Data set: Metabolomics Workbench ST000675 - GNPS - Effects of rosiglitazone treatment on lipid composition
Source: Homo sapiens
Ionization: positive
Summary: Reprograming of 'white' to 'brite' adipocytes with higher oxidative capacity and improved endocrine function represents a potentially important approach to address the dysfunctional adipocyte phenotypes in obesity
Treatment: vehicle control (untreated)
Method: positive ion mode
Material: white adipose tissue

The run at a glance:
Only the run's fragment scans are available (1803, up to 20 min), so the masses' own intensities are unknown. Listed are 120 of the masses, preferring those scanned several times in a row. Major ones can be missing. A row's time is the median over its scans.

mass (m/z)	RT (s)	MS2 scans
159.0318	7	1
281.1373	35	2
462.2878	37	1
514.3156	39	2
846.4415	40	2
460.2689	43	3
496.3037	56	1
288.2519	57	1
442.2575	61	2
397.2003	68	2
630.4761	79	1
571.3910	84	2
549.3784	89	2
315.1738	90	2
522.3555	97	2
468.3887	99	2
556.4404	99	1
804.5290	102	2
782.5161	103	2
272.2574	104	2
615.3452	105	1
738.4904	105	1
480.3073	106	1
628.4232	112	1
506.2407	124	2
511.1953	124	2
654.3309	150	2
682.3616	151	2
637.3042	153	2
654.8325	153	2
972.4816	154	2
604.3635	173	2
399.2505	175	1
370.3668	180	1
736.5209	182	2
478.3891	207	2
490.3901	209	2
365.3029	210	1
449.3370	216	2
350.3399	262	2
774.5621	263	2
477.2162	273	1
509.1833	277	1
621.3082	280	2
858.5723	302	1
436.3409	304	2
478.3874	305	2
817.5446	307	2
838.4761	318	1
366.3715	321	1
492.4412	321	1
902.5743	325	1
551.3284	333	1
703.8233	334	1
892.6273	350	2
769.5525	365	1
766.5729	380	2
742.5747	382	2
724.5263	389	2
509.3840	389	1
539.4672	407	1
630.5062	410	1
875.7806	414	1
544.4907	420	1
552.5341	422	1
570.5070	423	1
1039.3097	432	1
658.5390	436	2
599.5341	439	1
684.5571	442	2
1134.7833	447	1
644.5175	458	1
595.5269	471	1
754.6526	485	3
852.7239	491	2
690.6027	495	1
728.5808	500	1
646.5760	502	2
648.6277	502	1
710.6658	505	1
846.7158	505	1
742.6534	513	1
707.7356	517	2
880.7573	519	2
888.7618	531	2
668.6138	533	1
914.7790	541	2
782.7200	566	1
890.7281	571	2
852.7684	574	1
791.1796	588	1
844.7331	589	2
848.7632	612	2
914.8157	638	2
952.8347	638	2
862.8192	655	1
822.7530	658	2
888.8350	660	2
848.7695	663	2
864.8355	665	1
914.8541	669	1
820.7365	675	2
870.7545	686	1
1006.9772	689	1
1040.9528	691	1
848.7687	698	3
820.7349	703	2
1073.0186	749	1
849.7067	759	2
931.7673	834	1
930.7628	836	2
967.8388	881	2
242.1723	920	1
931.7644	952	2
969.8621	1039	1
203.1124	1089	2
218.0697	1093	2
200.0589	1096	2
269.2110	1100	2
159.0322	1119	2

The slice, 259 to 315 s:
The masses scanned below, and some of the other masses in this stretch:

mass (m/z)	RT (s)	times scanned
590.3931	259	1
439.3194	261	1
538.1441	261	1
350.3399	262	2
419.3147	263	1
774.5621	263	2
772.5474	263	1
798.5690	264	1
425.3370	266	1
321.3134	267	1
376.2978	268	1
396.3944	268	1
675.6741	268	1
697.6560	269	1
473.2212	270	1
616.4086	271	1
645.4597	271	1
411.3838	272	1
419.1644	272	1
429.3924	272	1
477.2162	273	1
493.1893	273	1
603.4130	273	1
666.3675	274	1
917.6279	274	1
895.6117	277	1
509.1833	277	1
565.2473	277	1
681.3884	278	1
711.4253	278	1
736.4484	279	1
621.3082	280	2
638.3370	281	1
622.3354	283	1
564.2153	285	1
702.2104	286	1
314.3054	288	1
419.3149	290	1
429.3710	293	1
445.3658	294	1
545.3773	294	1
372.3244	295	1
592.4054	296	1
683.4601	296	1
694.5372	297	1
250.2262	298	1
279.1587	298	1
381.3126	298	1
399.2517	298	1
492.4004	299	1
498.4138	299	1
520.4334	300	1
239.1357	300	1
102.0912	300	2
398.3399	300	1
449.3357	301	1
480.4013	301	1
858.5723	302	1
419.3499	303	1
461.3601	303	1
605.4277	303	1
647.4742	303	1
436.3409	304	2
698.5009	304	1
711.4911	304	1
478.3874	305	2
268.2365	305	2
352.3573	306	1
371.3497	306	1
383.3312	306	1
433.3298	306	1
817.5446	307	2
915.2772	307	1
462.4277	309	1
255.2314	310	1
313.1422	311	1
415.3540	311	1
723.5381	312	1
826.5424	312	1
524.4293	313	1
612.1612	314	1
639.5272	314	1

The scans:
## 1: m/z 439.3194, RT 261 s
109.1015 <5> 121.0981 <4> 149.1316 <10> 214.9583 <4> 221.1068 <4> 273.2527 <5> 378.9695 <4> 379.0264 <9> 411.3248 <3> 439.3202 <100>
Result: Tentative composition C29H43O3+.

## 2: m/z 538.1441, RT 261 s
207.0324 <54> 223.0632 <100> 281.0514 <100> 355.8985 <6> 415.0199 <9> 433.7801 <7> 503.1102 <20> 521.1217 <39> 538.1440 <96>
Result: Likely siloxane background ion. (p = 0.95)

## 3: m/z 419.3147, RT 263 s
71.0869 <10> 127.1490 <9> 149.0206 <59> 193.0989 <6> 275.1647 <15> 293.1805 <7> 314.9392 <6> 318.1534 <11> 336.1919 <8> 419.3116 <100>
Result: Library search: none. No confident formula. Fragments with one fitting formula: 127.1490 C9H19+.

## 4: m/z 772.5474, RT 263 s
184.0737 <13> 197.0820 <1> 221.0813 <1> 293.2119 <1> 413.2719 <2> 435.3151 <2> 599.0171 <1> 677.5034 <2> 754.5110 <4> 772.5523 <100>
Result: Probably PC 34:3;O, C42H78NO9P, as [M+H]+. (p = 0.76).
Assigned peaks:
  772.5523 = C42H79NO9P+ (precursor)
  754.5110 = C42H75O9P+•
  293.2119 = C18H29O3+
  221.0813 = C12H13O4+
  197.0820 = C10H13O4+
  184.0737 = C5H15NO4P+

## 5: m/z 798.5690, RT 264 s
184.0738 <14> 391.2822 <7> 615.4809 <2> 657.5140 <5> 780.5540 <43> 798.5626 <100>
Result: Likely formula C44H80NO9P ([M+H]+, ion C44H81NO9P+). (p = 0.89). Class: Glycerophospholipids.
Assigned peaks:
  798.5626 = C44H81NO9P+ (precursor)
  780.5540 = C44H79NO8P+ (H2O lost)
  184.0738 = C5H15NO4P+

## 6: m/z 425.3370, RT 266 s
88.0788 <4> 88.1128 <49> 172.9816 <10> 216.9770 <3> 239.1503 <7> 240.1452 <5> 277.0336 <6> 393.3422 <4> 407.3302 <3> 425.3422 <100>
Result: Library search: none. Tentative formulas, best first: C24H45N2O4+, score 0.49. Fragments with one fitting formula: 88.1128 C5H14N+.

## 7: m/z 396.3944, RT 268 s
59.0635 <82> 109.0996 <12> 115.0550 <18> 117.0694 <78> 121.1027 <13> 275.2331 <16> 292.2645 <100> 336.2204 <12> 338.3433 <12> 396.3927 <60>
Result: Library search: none. No confident formula. Fragments with one fitting formula: 117.0694 C9H9+, 115.0550 C9H7+.

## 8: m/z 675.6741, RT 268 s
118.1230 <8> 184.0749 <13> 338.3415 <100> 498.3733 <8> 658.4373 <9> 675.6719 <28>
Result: Composition C44H87N2O2+; not identified further. (p = 0.98).
Assigned peaks:
  675.6719 = C44H87N2O2+ (precursor)
  338.3415 = C22H44NO+
  118.1230 = C6H16NO+

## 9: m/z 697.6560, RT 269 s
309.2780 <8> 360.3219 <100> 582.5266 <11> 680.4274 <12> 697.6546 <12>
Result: Composition C44H86N2NaO2+; not identified further. This ion alone may not settle the call.

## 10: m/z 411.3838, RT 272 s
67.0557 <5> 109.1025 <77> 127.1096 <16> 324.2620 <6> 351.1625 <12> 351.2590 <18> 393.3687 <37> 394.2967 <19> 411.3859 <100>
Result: Tentative composition C26H51O3+. A better scan would help confirm this.

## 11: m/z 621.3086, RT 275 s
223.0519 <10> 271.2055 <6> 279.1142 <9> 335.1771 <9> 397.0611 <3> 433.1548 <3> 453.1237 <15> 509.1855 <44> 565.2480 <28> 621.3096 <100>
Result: Likely formula C33H50O7P2 ([M+H]+, ion C33H51O7P2+). (p = 0.95).
Assigned peaks:
  621.3096 = C33H51O7P2+ (precursor)
  565.2480 = C29H43O7P2+ (C4H8 lost)
  509.1855 = C25H35O7P2+
  453.1237 = C21H27O7P2+
  433.1548 = C19H31O7P2+
  397.0611 = C17H19O7P2+
  279.1142 = C15H20O3P+
  271.2055 = C19H27O+
  223.0519 = C11H12O3P+

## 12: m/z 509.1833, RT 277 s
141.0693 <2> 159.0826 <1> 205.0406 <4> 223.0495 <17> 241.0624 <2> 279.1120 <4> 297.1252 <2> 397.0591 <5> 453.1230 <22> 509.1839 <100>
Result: Likely metal adduct ion. (p = 0.66)

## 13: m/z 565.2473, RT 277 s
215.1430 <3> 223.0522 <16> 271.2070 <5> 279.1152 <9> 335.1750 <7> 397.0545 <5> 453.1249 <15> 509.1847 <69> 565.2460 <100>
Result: Tentative composition C29H43O7P2+. (p = 0.58).
Assigned peaks:
  565.2460 = C29H43O7P2+ (precursor)
  509.1847 = C25H35O7P2+ (C4H8 lost)
  453.1249 = C21H27O7P2+
  335.1750 = C12H33O6P2+
  279.1152 = C15H20O3P+
  271.2070 = C19H27O+
  223.0522 = C11H12O3P+
  215.1430 = C15H19O+

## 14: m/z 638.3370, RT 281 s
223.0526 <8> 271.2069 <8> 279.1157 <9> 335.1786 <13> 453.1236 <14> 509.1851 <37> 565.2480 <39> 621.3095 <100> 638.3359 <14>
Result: Appears at about the same time as scan 11, and the two masses fit one molecule, C33H50O7P2, as [M+H]+ there and [M+NH4]+ here. That would make the ion C33H54NO7P2+.
Candidates for C33H50O7P2 [M+NH4]+, with the chance of each:
  CC(C)(C)c1ccc(OP2OCC3(CO2)COP(=O)(Oc2ccc(C(C)(C)C)cc2C(C)(C)C)OC3)c(C(C)(C)C)c1, p=37%
  something else, p=63%
Assigned peaks:
  638.3359 = C33H54NO7P2+ (precursor)
  621.3095 = C33H51O7P2+ (NH3 lost)
  565.2480 = C29H43O7P2+ (C4H11N lost)
  509.1851 = C25H35O7P2+
  453.1236 = C21H27O7P2+
  271.2069 = C19H27O+
  223.0526 = C11H12O3P+

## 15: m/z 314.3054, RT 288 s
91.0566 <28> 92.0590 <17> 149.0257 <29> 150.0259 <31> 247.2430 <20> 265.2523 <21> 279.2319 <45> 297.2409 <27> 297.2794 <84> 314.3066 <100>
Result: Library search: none. No confident formula. Mass differences fit NH3 to 297.2794.

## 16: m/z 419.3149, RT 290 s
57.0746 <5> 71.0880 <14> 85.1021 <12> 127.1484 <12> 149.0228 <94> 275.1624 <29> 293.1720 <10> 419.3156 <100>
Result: Tentative composition C26H43O4+. This ion alone may not settle the call. (p = 0.82).
Assigned peaks:
  419.3156 = C26H43O4+ (precursor)
  149.0228 = C8H5O3+
  127.1484 = C9H19+
  85.1021 = C6H13+

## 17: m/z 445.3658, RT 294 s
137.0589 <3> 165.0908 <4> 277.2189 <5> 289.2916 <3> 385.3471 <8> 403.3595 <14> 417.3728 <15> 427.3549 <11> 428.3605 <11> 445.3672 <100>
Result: Tentative composition C29H49O3+. A better scan would help confirm this.

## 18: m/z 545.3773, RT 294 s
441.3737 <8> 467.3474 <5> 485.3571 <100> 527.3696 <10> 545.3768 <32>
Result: Tentative composition C31H54NaO6+. A better scan would help confirm this.

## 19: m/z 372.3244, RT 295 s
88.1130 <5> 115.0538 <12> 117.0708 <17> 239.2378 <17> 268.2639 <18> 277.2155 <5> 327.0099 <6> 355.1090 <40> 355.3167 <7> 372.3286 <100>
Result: Tentative composition C25H42NO+. (p = 0.73).
Candidates for C25H41NO [M+H]+, with the chance of each:
  N-[(4-ethenylphenyl)methyl]hexadecanamide, C=Cc1ccc(CNC(=O)CCCCCCCCCCCCCCC)cc1, p=24%
  CCCCCCCCCCCCCCCC(=O)NCC=Cc1ccccc1 (in silico), p=11%
  something else, p=65%
Assigned peaks:
  372.3286 = C25H42NO+ (precursor)
  268.2639 = C17H34NO+
  239.2378 = C16H31O+
  117.0708 = C9H9+
  115.0538 = C9H7+
  88.1130 = C5H14N+

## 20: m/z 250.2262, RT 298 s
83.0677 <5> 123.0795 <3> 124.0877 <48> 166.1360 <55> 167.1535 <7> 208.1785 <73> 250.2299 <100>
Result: Tentative composition C15H28N3+. A better scan would help confirm this.

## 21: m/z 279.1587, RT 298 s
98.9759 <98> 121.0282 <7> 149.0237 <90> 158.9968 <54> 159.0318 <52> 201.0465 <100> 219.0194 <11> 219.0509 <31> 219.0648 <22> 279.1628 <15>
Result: Reads as calcium adduct ion (CaC10H27N2O4+). (p = 0.73)

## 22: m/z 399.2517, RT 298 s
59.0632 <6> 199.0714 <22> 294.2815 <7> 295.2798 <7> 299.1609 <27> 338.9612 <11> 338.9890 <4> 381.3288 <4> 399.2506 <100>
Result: Composition C18H40O7P+; not identified further. A better scan would help confirm this.

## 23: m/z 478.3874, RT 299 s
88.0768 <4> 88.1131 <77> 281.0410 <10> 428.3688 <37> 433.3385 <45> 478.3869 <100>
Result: Tentative composition C29H52NO4+. A better scan would help confirm this.

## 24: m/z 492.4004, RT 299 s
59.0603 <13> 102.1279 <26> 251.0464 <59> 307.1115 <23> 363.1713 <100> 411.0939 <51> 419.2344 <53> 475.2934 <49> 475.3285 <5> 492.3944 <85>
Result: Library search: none. No confident formula. Fragments with one fitting formula: 102.1279 C6H16N+, 59.0603 C2H7N2+.

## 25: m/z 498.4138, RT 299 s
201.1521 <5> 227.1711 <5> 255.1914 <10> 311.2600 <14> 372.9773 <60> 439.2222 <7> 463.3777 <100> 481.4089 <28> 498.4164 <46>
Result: Tentative composition C29H56NO5+.
Assigned peaks:
  498.4164 = C29H56NO5+ (precursor)
  463.3777 = C29H51O4+ (H2O + NH3 lost)
  311.2600 = C19H35O3+

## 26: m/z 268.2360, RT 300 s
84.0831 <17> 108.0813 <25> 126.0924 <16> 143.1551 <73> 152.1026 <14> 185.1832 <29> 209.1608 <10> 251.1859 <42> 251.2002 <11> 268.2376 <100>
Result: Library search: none. No confident formula. Fragments with one fitting formula: 143.1551 C8H19N2+.

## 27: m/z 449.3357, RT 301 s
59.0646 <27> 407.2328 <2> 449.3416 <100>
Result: Tentative composition C29H46NaO2+. This ion alone may not settle the call.

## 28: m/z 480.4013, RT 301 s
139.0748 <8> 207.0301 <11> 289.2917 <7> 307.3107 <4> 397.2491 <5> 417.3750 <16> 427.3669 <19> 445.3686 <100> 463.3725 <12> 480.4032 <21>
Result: Likely formula C29H50O4 ([M+NH4]+, ion C29H54NO4+). (p = 0.94).
Assigned peaks:
  480.4032 = C29H54NO4+ (precursor)
  445.3686 = C29H49O3+ (H2O + NH3 lost)
  417.3750 = C28H49O2+ (CH5NO2 lost)
  139.0748 = C8H11O2+

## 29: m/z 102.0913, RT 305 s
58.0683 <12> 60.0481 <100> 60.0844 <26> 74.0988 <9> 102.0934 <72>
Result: Tentative composition C5H12NO+.

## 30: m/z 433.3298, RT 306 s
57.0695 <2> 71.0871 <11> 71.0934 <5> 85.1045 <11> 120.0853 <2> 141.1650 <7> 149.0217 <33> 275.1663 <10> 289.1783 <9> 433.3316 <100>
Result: Tentative composition C27H45O4+. A better scan would help confirm this.

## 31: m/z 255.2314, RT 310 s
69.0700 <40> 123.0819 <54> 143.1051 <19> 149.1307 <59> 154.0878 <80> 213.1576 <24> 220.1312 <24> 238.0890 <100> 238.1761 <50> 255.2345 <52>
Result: Composition C16H31O2+; not identified further. A better scan would help confirm this.

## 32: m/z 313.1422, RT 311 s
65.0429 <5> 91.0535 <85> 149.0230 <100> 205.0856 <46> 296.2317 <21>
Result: [M+H]+ of C19H20O4; probably Benzyl butyl phthalate, CCCCOC(=O)c1ccccc1C(=O)OCc1ccccc1 or a near isomer. (p = 0.81).
Candidates for C19H20O4 [M+H]+, with the chance of each:
  Benzyl butyl phthalate, CCCCOC(=O)c1ccccc1C(=O)OCc1ccccc1, p=45%
  something else, p=55%
Assigned peaks:
  205.0856 = C12H13O3+
  149.0230 = C8H5O3+
  91.0535 = C7H7+

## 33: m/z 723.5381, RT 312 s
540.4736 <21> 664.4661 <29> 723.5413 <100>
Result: A weak lead: SM 34:2;O2, C39H77N2O6P, [M+Na]+. (p = 0.55).
Assigned peaks:
  723.5413 = C39H77N2NaO6P+ (precursor)
  664.4661 = C36H68NNaO6P+ (C3H9N lost)
  540.4736 = C34H63NNaO2+

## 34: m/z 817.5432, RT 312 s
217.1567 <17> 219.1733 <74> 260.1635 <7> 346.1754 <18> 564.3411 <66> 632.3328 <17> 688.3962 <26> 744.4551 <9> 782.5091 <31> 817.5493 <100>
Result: Likely formula C48H69N3O7 ([M+NH4]+, ion C48H73N4O7+). (p = 0.74).
Candidates for C48H69N3O7 [M+NH4]+, with the chance of each:
  CC(C)(C)c1cc(Cn2c(=O)n(Cc3cc(C(C)(C)C)c(O)c(C(C)(C)C)c3)c(=O)n(C(O)c3cc(C(C)(C)C)c(O)c(C(C)(C)C)c3)c2=O)cc(C(C)(C)C)c1O (in silico), p=12%
  CC(C)(C)c1cc(Cn2c(=O)n(Cc3cc(C(C)(C)C)c(O)c(C(C)(C)C)c3)c(=O)n(Cc3cc(C(C)(C)C)c(O)c(C(C)(C)CO)c3)c2=O)cc(C(C)(C)C)c1O (in silico), p=4%
  something else, p=84%
Assigned peaks:
  817.5493 = C48H73N4O7+ (precursor)
  782.5091 = C48H68N3O6+ (H2O + NH3 lost)
  744.4551 = C44H62N3O7+ (C4H11N lost)
  688.3962 = C40H54N3O7+
  632.3328 = C36H46N3O7+
  564.3411 = C33H46N3O5+
  346.1754 = C18H24N3O4+
  219.1733 = C13H21N3+•
  217.1567 = C13H19N3+•

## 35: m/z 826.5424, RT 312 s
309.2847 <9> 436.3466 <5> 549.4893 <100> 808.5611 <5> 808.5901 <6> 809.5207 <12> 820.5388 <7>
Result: phosphatidylinositol; PI 32:1; C41H77O13P; [M+NH4]+.
Assigned peaks:
  809.5207 = C41H78O13P+ (NH3 lost)
  549.4893 = C35H65O4+

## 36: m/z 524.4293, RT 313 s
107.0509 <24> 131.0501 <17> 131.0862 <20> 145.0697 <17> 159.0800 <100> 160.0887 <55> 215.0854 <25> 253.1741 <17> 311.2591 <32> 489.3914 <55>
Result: Likely formula C31H54O5 ([M+NH4]+, ion C31H58NO5+). A better scan would help confirm this. (p = 0.84).
Assigned peaks:
  311.2591 = C19H35O3+
  160.0887 = C11H12O+•
  159.0800 = C11H11O+
  131.0862 = C10H11+
  131.0501 = C9H7O+

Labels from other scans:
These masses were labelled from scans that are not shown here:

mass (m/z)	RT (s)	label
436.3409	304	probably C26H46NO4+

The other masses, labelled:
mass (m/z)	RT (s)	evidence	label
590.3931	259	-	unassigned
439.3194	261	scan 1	tentatively C29H43O3+
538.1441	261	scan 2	probably a siloxane background ion
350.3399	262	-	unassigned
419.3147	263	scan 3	unassigned
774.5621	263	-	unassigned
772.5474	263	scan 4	likely PC 34:3;O, C42H78NO9P [M+H]+
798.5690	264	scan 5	probably C44H80NO9P [M+H]+
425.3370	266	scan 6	unassigned
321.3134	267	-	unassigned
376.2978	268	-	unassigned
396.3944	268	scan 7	unassigned
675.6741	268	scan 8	C44H87N2O2+
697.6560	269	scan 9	probably C44H86N2NaO2+
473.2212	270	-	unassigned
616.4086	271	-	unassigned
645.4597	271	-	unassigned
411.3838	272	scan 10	tentatively C26H51O3+
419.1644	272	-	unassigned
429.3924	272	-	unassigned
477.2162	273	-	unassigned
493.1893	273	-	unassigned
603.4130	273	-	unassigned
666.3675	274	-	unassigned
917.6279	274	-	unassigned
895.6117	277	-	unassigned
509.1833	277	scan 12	probably a metal adduct ion
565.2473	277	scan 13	tentatively C29H43O7P2+
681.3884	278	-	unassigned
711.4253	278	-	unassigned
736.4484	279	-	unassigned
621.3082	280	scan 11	probably C33H50O7P2 [M+H]+
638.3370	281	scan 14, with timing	probably [M+NH4]+ of the molecule that gives 621.3082 (C33H50O7P2)
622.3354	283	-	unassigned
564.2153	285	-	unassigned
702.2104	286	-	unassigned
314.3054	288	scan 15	unassigned
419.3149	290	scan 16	tentatively C26H43O4+
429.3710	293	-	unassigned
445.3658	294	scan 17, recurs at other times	tentatively C29H49O3+ (perhaps background, or a peak's tail)
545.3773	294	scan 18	tentatively C31H54NaO6+
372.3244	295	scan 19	tentatively C25H42NO+
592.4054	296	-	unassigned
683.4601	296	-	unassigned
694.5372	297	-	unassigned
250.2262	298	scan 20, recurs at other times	tentatively C15H28N3+ (perhaps background, or a peak's tail)
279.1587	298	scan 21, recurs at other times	probably a calcium adduct ion (perhaps background, or a peak's tail)
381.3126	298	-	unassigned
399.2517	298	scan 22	probably C18H40O7P+
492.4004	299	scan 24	unassigned
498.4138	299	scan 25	tentatively C29H56NO5+
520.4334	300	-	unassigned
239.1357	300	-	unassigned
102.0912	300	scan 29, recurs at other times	tentatively C5H12NO+ (perhaps background, or a peak's tail)
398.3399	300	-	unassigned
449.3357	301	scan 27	tentatively C29H46NaO2+
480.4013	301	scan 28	probably C29H50O4 [M+NH4]+
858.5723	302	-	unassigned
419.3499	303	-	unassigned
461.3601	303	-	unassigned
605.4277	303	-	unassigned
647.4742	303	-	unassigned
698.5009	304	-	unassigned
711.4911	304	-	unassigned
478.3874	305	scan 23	tentatively C29H52NO4+
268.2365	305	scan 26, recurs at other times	unassigned (perhaps background, or a peak's tail)
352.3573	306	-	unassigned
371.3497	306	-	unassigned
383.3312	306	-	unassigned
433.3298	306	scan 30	tentatively C27H45O4+
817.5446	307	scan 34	probably C48H69N3O7 [M+NH4]+
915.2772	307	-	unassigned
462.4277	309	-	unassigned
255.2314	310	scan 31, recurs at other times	probably C16H31O2+ (perhaps background, or a peak's tail)
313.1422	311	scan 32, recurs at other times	likely Benzyl butyl phthalate or an isomer, C19H20O4 [M+H]+, usually a lab contaminant (perhaps background, or a peak's tail)
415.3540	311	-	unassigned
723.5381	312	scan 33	tentatively SM 34:2;O2, C39H77N2O6P [M+Na]+
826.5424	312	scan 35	PI 32:1, C41H77O13P [M+NH4]+
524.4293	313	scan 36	probably C31H54O5 [M+NH4]+
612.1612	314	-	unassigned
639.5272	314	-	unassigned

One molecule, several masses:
- At 280 s, 2 masses probably come from one molecule, C33H50O7P2: 621.3082 [M+H]+ and 638.3370 [M+NH4]+.